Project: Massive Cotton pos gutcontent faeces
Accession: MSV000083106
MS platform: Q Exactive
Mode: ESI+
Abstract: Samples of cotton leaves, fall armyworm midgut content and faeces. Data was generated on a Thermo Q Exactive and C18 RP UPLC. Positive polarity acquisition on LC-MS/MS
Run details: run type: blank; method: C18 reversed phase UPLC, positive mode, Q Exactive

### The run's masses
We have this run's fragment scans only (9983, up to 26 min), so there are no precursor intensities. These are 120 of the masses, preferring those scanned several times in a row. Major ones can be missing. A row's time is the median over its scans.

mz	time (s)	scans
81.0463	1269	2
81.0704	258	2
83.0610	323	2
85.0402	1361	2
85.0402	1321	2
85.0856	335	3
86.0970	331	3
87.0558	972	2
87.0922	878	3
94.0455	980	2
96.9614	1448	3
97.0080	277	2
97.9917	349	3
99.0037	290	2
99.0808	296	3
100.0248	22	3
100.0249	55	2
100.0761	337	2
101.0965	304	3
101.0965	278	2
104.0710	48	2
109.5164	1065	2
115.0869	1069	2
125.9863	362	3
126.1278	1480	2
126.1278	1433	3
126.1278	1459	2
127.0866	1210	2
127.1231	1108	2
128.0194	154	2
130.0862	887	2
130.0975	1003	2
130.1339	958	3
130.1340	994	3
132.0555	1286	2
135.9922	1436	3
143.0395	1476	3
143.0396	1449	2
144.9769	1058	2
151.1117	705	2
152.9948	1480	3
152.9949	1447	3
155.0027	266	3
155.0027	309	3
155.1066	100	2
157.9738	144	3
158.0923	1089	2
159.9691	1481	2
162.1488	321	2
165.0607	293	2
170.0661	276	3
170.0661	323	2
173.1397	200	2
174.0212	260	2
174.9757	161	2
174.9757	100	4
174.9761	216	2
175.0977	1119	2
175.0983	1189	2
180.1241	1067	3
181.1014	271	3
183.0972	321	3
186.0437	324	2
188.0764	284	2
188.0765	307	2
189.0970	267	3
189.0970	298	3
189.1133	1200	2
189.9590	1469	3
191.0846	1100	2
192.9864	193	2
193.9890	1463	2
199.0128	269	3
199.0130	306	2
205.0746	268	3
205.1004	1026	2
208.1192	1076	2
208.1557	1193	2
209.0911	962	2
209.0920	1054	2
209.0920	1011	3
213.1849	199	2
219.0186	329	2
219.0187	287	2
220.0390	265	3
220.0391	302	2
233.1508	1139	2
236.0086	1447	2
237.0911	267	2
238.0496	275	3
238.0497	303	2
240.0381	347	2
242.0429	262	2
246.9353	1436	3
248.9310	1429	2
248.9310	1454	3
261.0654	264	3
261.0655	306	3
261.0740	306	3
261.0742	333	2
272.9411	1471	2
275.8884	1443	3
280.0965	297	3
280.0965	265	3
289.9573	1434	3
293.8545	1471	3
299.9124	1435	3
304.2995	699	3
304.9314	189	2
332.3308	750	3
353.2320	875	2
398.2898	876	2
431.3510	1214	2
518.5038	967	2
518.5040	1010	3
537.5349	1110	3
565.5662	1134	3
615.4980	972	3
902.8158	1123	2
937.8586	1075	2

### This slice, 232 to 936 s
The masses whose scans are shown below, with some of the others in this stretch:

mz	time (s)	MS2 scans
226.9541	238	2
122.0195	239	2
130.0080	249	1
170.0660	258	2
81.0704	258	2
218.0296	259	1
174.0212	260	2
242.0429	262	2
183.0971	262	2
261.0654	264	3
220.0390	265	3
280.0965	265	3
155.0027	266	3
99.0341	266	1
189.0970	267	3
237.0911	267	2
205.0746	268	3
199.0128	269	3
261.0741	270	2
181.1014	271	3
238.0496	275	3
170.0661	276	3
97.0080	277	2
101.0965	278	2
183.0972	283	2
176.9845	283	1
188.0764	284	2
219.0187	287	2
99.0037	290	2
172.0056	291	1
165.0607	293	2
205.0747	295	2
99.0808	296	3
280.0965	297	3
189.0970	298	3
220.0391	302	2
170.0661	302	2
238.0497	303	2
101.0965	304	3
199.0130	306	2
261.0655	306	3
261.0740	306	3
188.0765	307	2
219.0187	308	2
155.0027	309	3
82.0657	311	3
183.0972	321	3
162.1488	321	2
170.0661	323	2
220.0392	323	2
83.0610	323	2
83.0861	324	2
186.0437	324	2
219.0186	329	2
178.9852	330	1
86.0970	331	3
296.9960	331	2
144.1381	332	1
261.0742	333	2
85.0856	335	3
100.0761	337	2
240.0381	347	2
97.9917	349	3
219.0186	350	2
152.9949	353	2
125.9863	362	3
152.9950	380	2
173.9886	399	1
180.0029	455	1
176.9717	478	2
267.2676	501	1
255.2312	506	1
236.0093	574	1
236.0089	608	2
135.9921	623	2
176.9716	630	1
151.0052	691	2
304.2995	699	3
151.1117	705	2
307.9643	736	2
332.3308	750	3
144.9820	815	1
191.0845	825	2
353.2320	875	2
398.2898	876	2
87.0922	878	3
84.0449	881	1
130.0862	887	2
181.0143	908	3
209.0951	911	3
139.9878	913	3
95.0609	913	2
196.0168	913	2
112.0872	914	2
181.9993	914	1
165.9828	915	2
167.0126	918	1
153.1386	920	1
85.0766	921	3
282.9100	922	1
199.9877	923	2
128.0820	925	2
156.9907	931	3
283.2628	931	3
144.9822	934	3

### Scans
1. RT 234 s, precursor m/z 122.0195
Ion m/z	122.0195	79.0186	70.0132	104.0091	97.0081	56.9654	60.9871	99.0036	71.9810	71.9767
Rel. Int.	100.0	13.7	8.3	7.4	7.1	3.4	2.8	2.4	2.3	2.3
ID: Losses from the precursor: H2O to 104.0091.

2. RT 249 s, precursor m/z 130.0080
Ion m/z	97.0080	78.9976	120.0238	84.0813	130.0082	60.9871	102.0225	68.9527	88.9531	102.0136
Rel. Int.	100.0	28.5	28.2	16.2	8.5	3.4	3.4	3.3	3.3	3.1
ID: Reads as aluminium adduct ion (AlC3H5NO3+). (p = 0.52)

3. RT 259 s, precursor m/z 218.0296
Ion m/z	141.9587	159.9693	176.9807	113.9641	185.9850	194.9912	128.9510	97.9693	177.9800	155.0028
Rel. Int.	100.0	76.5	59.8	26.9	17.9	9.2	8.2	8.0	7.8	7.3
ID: Likely inorganic or metal-containing ion. (p = 0.80)

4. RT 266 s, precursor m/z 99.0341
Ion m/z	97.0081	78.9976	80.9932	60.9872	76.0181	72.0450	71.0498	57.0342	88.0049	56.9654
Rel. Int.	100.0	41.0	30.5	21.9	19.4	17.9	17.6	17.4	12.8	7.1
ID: By mass alone: 57.0342 C3H5O+.

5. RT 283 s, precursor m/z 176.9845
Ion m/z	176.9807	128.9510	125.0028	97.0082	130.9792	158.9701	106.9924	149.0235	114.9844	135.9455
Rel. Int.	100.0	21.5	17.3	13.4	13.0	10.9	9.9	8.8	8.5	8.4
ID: Likely inorganic or metal-containing ion. (p = 0.65)

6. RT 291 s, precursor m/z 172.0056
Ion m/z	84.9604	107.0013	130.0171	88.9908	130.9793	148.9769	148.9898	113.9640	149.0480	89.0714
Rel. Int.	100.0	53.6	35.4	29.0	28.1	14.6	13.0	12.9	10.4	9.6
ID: Unknown.

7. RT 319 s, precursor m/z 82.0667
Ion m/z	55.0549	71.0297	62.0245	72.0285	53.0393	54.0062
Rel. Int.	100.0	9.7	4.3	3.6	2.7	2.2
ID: Losses from the precursor: HCN to 55.0549. By mass alone: 55.0549 C4H7+.

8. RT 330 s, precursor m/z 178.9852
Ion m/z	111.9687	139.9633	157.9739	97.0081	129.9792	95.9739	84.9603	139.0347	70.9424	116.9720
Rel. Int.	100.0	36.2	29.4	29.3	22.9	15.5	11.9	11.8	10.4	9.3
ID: Likely inorganic or metal-containing ion. (p = 0.80)

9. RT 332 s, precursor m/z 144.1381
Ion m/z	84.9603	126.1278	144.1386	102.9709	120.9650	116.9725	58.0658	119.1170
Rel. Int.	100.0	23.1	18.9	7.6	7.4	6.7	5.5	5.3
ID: C8H18NO+; most likely C8H17NO as [M+H]+. No structure assigned. Some main peaks are unassigned, so the spectrum may be mixed.

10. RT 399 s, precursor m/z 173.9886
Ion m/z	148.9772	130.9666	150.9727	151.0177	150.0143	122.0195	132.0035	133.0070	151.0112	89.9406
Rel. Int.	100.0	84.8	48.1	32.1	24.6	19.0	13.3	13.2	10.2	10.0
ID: Likely inorganic or metal-containing ion. (p = 0.80)

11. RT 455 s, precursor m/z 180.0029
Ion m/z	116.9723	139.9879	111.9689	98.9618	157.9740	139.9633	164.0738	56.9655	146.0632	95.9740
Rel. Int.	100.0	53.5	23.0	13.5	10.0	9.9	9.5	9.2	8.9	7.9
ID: Likely inorganic or metal-containing ion. (p = 0.65)

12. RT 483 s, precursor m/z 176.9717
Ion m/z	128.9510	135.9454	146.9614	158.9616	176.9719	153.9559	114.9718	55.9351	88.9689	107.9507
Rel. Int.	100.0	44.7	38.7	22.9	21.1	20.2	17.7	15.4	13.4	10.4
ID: Likely inorganic or metal-containing ion. (p = 0.80)

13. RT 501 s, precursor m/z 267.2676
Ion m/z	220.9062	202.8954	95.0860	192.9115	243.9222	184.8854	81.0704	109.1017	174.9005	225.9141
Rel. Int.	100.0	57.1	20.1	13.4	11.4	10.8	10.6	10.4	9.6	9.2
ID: Best ion formula, uncertain: C18H35O+. This spectrum alone may not be enough to confirm it. Some main peaks are unassigned, so the spectrum may be mixed.

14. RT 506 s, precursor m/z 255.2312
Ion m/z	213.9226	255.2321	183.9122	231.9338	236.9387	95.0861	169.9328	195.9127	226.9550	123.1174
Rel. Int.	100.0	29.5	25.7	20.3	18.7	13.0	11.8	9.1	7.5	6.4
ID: By mass alone: 123.1174 C9H15+, 95.0861 C7H11+.

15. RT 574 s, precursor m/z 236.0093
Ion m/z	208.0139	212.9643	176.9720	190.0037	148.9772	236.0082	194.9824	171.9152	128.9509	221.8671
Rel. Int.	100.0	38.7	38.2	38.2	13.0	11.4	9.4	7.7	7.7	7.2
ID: Likely inorganic or metal-containing ion. (p = 0.80)

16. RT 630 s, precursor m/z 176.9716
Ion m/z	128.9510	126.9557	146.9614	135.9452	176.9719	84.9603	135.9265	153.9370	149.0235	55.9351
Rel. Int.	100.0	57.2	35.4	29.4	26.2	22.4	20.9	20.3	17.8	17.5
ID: Likely inorganic or metal-containing ion. (p = 0.80)

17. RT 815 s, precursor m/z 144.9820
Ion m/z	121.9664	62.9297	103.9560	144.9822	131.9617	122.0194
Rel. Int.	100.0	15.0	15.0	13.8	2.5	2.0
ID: Likely inorganic or metal-containing ion. (p = 0.80)

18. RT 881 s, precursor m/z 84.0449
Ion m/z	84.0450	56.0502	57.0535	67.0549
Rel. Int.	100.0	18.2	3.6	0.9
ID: C4H6NO+; most likely C4H5NO as [M+H]+. No structure assigned. (p = 0.71).
Peaks:
- 56.0502 C3H6N+ (loss of CO)
- 84.0450 C4H6NO+ (precursor)

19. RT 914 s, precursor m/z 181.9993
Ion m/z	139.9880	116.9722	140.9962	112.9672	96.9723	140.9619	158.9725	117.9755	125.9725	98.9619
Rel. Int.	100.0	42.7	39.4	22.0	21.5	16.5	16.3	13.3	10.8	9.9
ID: Likely inorganic or metal-containing ion. (p = 0.80)

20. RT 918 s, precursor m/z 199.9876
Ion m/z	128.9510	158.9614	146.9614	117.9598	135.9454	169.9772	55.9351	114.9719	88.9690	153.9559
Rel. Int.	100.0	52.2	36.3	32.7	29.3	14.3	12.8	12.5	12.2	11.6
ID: Likely inorganic or metal-containing ion. (p = 0.80)

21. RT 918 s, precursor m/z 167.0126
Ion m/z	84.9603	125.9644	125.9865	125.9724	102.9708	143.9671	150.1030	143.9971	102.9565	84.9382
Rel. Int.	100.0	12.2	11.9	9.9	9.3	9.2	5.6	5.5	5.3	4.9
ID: Likely inorganic or metal-containing ion. (p = 0.80)

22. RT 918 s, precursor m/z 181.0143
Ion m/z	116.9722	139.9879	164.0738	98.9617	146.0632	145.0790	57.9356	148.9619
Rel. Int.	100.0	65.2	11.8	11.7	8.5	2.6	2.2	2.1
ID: Likely inorganic or metal-containing ion. (p = 0.80)

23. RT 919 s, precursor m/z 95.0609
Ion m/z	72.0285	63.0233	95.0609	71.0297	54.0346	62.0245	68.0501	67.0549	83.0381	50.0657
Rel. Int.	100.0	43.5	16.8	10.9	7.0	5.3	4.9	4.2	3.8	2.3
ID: The ion is C5H7N2+. This scan alone may not settle the call. Some main peaks are unassigned, so the spectrum may be mixed.

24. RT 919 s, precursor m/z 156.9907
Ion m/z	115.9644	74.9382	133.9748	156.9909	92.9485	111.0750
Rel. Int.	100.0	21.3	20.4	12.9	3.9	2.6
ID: Likely inorganic or metal-containing ion. (p = 0.80)

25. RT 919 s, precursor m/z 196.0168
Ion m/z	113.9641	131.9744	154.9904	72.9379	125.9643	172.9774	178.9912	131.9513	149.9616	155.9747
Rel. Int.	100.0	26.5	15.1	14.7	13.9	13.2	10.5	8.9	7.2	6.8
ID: Likely inorganic or metal-containing ion. (p = 0.80)

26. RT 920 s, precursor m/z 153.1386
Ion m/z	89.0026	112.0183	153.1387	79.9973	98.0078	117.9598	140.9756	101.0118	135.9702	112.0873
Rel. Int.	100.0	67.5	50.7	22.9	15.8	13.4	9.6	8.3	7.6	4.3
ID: The ion is C9H17N2+. Another ion of the same compound would help confirm this. Some main peaks are unassigned, so the spectrum may be mixed.

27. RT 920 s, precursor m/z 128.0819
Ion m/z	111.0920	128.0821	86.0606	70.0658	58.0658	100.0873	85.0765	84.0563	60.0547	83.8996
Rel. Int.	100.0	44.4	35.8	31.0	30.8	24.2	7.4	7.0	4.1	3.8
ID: Best ion formula, uncertain: C5H10N3O+. (p = 0.80).
Peaks:
- 58.0658 C3H8N+ (loss of C2H2N2O)
- 70.0658 C4H8N+ (loss of CH2N2O)
- 84.0563 C3H6N3+ (loss of C2H4O)
- 85.0765 C4H9N2+ (loss of HNCO)
- 86.0606 C4H8NO+ (loss of CH2N2)
- 100.0873 C4H10N3+ (loss of CO)
- 128.0821 C5H10N3O+ (precursor)

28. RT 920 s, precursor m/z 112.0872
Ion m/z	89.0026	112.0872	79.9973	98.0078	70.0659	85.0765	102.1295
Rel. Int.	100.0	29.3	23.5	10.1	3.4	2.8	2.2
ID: C5H10N3+; most likely C5H9N3 as [M+H]+. No structure assigned. Some main peaks are unassigned, so the spectrum may be mixed.

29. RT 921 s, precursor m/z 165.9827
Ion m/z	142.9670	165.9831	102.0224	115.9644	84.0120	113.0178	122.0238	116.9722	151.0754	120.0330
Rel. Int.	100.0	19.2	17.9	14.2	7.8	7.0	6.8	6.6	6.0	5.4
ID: Likely inorganic or metal-containing ion. This scan alone may not settle the call. (p = 0.78)

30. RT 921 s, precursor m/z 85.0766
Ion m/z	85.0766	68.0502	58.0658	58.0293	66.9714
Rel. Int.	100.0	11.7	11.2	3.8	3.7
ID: C4H9N2+; most likely C4H8N2 as [M+H]+. No structure assigned. (p = 0.71).
Peaks:
- 58.0658 C3H8N+ (loss of HCN)
- 68.0502 C4H6N+ (loss of NH3)
- 85.0766 C4H9N2+ (precursor)

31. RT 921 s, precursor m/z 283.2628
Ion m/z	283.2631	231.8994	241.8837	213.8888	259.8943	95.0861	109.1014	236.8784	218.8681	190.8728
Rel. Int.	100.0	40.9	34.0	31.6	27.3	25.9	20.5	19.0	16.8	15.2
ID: Best ion formula, uncertain: C18H35O2+.

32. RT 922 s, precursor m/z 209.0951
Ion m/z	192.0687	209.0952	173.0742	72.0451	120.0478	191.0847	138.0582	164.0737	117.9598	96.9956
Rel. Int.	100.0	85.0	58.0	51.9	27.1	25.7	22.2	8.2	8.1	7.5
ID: Best ion formula, uncertain: C7H17N2O3S+. This spectrum alone may not be enough to confirm it. (p = 0.84).
Peaks:
- 72.0451 C3H6NO+
- 96.9956 CH5O3S+
- 120.0478 C4H10NOS+ (loss of C3H7NO2)
- 138.0582 C4H12NO2S+ (loss of C3H5NO)
- 164.0737 C6H14NO2S+ (loss of CH3NO)
- 173.0742 C7H13N2OS+ (loss of 2 H2O)
- 191.0847 C7H15N2O2S+ (loss of H2O)
- 192.0687 C7H14NO3S+ (loss of NH3)
- 209.0952 C7H17N2O3S+ (precursor)

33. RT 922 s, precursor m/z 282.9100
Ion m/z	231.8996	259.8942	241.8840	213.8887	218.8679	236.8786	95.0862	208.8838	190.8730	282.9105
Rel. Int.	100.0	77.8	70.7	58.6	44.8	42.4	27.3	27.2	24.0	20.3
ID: Likely inorganic or metal-containing ion. (p = 0.80)

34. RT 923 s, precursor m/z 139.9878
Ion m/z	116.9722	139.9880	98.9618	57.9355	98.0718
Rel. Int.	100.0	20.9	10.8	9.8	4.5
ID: Likely inorganic or metal-containing ion. This scan alone may not settle the call. (p = 0.78)

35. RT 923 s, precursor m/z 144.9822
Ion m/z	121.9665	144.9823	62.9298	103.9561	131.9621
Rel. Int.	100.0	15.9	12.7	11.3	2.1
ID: Likely inorganic or metal-containing ion. (p = 0.80)

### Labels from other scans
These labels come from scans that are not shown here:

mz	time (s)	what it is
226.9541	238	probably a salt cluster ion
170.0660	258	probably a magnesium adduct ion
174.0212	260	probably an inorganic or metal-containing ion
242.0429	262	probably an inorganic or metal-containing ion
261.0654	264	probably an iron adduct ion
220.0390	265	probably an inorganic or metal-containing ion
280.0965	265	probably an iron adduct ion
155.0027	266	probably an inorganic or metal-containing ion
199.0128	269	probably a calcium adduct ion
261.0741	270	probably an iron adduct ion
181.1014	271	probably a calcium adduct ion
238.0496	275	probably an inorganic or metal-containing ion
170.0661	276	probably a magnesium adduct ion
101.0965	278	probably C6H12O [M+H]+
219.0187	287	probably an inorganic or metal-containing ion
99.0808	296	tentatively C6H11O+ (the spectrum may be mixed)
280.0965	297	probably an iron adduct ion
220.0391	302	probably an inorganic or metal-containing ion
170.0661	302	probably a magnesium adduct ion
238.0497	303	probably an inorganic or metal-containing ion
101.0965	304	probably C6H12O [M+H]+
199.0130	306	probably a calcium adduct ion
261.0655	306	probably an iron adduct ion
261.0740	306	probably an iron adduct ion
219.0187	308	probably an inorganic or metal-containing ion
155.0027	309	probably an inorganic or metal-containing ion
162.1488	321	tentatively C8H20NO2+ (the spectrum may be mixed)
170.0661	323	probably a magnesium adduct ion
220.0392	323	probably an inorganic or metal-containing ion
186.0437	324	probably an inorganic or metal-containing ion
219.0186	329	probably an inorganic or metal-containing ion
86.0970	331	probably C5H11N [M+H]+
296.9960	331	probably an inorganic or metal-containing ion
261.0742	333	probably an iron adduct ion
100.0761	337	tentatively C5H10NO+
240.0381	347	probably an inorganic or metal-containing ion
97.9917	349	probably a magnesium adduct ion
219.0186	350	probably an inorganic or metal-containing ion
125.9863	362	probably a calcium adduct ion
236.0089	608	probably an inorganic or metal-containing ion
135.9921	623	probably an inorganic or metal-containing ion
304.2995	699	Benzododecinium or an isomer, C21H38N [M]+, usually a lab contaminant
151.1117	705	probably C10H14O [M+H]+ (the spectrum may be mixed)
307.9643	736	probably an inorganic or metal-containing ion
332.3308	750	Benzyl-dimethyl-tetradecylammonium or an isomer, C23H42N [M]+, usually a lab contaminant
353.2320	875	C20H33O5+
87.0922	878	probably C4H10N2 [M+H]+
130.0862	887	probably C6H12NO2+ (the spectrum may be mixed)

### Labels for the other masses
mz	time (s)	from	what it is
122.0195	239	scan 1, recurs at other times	not assigned (perhaps background, or a peak's tail)
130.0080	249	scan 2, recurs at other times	probably an aluminium adduct ion (perhaps background, or a peak's tail)
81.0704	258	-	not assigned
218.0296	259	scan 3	probably an inorganic or metal-containing ion
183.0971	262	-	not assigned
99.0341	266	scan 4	not assigned
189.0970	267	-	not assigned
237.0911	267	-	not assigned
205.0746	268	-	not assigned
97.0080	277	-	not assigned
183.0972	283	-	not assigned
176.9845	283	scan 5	probably an inorganic or metal-containing ion
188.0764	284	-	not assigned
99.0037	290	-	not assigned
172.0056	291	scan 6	not assigned
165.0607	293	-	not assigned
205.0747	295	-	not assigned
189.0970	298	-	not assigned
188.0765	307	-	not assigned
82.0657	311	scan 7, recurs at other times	not assigned (perhaps background, or a peak's tail)
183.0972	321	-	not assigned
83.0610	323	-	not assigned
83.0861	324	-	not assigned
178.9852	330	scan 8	probably an inorganic or metal-containing ion
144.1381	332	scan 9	probably C8H17NO [M+H]+ (the spectrum may be mixed)
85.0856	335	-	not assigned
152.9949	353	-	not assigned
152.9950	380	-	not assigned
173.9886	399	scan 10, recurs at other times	probably an inorganic or metal-containing ion (perhaps background, or a peak's tail)
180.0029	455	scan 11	probably an inorganic or metal-containing ion
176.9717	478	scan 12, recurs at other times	probably an inorganic or metal-containing ion (perhaps background, or a peak's tail)
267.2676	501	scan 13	tentatively C18H35O+ (the spectrum may be mixed)
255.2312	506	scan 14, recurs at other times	not assigned (perhaps background, or a peak's tail)
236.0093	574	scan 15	probably an inorganic or metal-containing ion
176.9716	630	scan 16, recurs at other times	probably an inorganic or metal-containing ion (perhaps background, or a peak's tail)
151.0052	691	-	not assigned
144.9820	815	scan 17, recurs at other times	probably an inorganic or metal-containing ion (perhaps background, or a peak's tail)
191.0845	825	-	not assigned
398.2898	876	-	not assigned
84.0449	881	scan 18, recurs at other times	probably C4H5NO [M+H]+ (perhaps background, or a peak's tail)
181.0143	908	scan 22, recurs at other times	probably an inorganic or metal-containing ion (perhaps background, or a peak's tail)
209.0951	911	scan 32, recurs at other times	tentatively C7H17N2O3S+ (perhaps background, or a peak's tail)
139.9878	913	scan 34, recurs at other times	probably an inorganic or metal-containing ion (perhaps background, or a peak's tail)
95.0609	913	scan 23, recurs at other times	probably C5H7N2+ (the spectrum may be mixed) (perhaps background, or a peak's tail)
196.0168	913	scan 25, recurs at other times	probably an inorganic or metal-containing ion (perhaps background, or a peak's tail)
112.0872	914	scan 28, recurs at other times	probably C5H9N3 [M+H]+ (the spectrum may be mixed) (perhaps background, or a peak's tail)
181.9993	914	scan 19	probably an inorganic or metal-containing ion
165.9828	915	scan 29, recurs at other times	probably an inorganic or metal-containing ion (perhaps background, or a peak's tail)
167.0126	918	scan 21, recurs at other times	probably an inorganic or metal-containing ion (perhaps background, or a peak's tail)
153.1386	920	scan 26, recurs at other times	probably C9H17N2+ (the spectrum may be mixed) (perhaps background, or a peak's tail)
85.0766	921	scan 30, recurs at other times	probably C4H8N2 [M+H]+ (perhaps background, or a peak's tail)
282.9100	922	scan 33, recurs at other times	probably an inorganic or metal-containing ion (perhaps background, or a peak's tail)
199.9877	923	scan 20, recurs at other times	probably an inorganic or metal-containing ion (perhaps background, or a peak's tail)
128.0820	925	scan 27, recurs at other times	tentatively C5H10N3O+ (perhaps background, or a peak's tail)
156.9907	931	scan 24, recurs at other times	probably an inorganic or metal-containing ion (perhaps background, or a peak's tail)
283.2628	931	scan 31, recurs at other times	tentatively C18H35O2+ (perhaps background, or a peak's tail)
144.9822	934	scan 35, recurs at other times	probably an inorganic or metal-containing ion (perhaps background, or a peak's tail)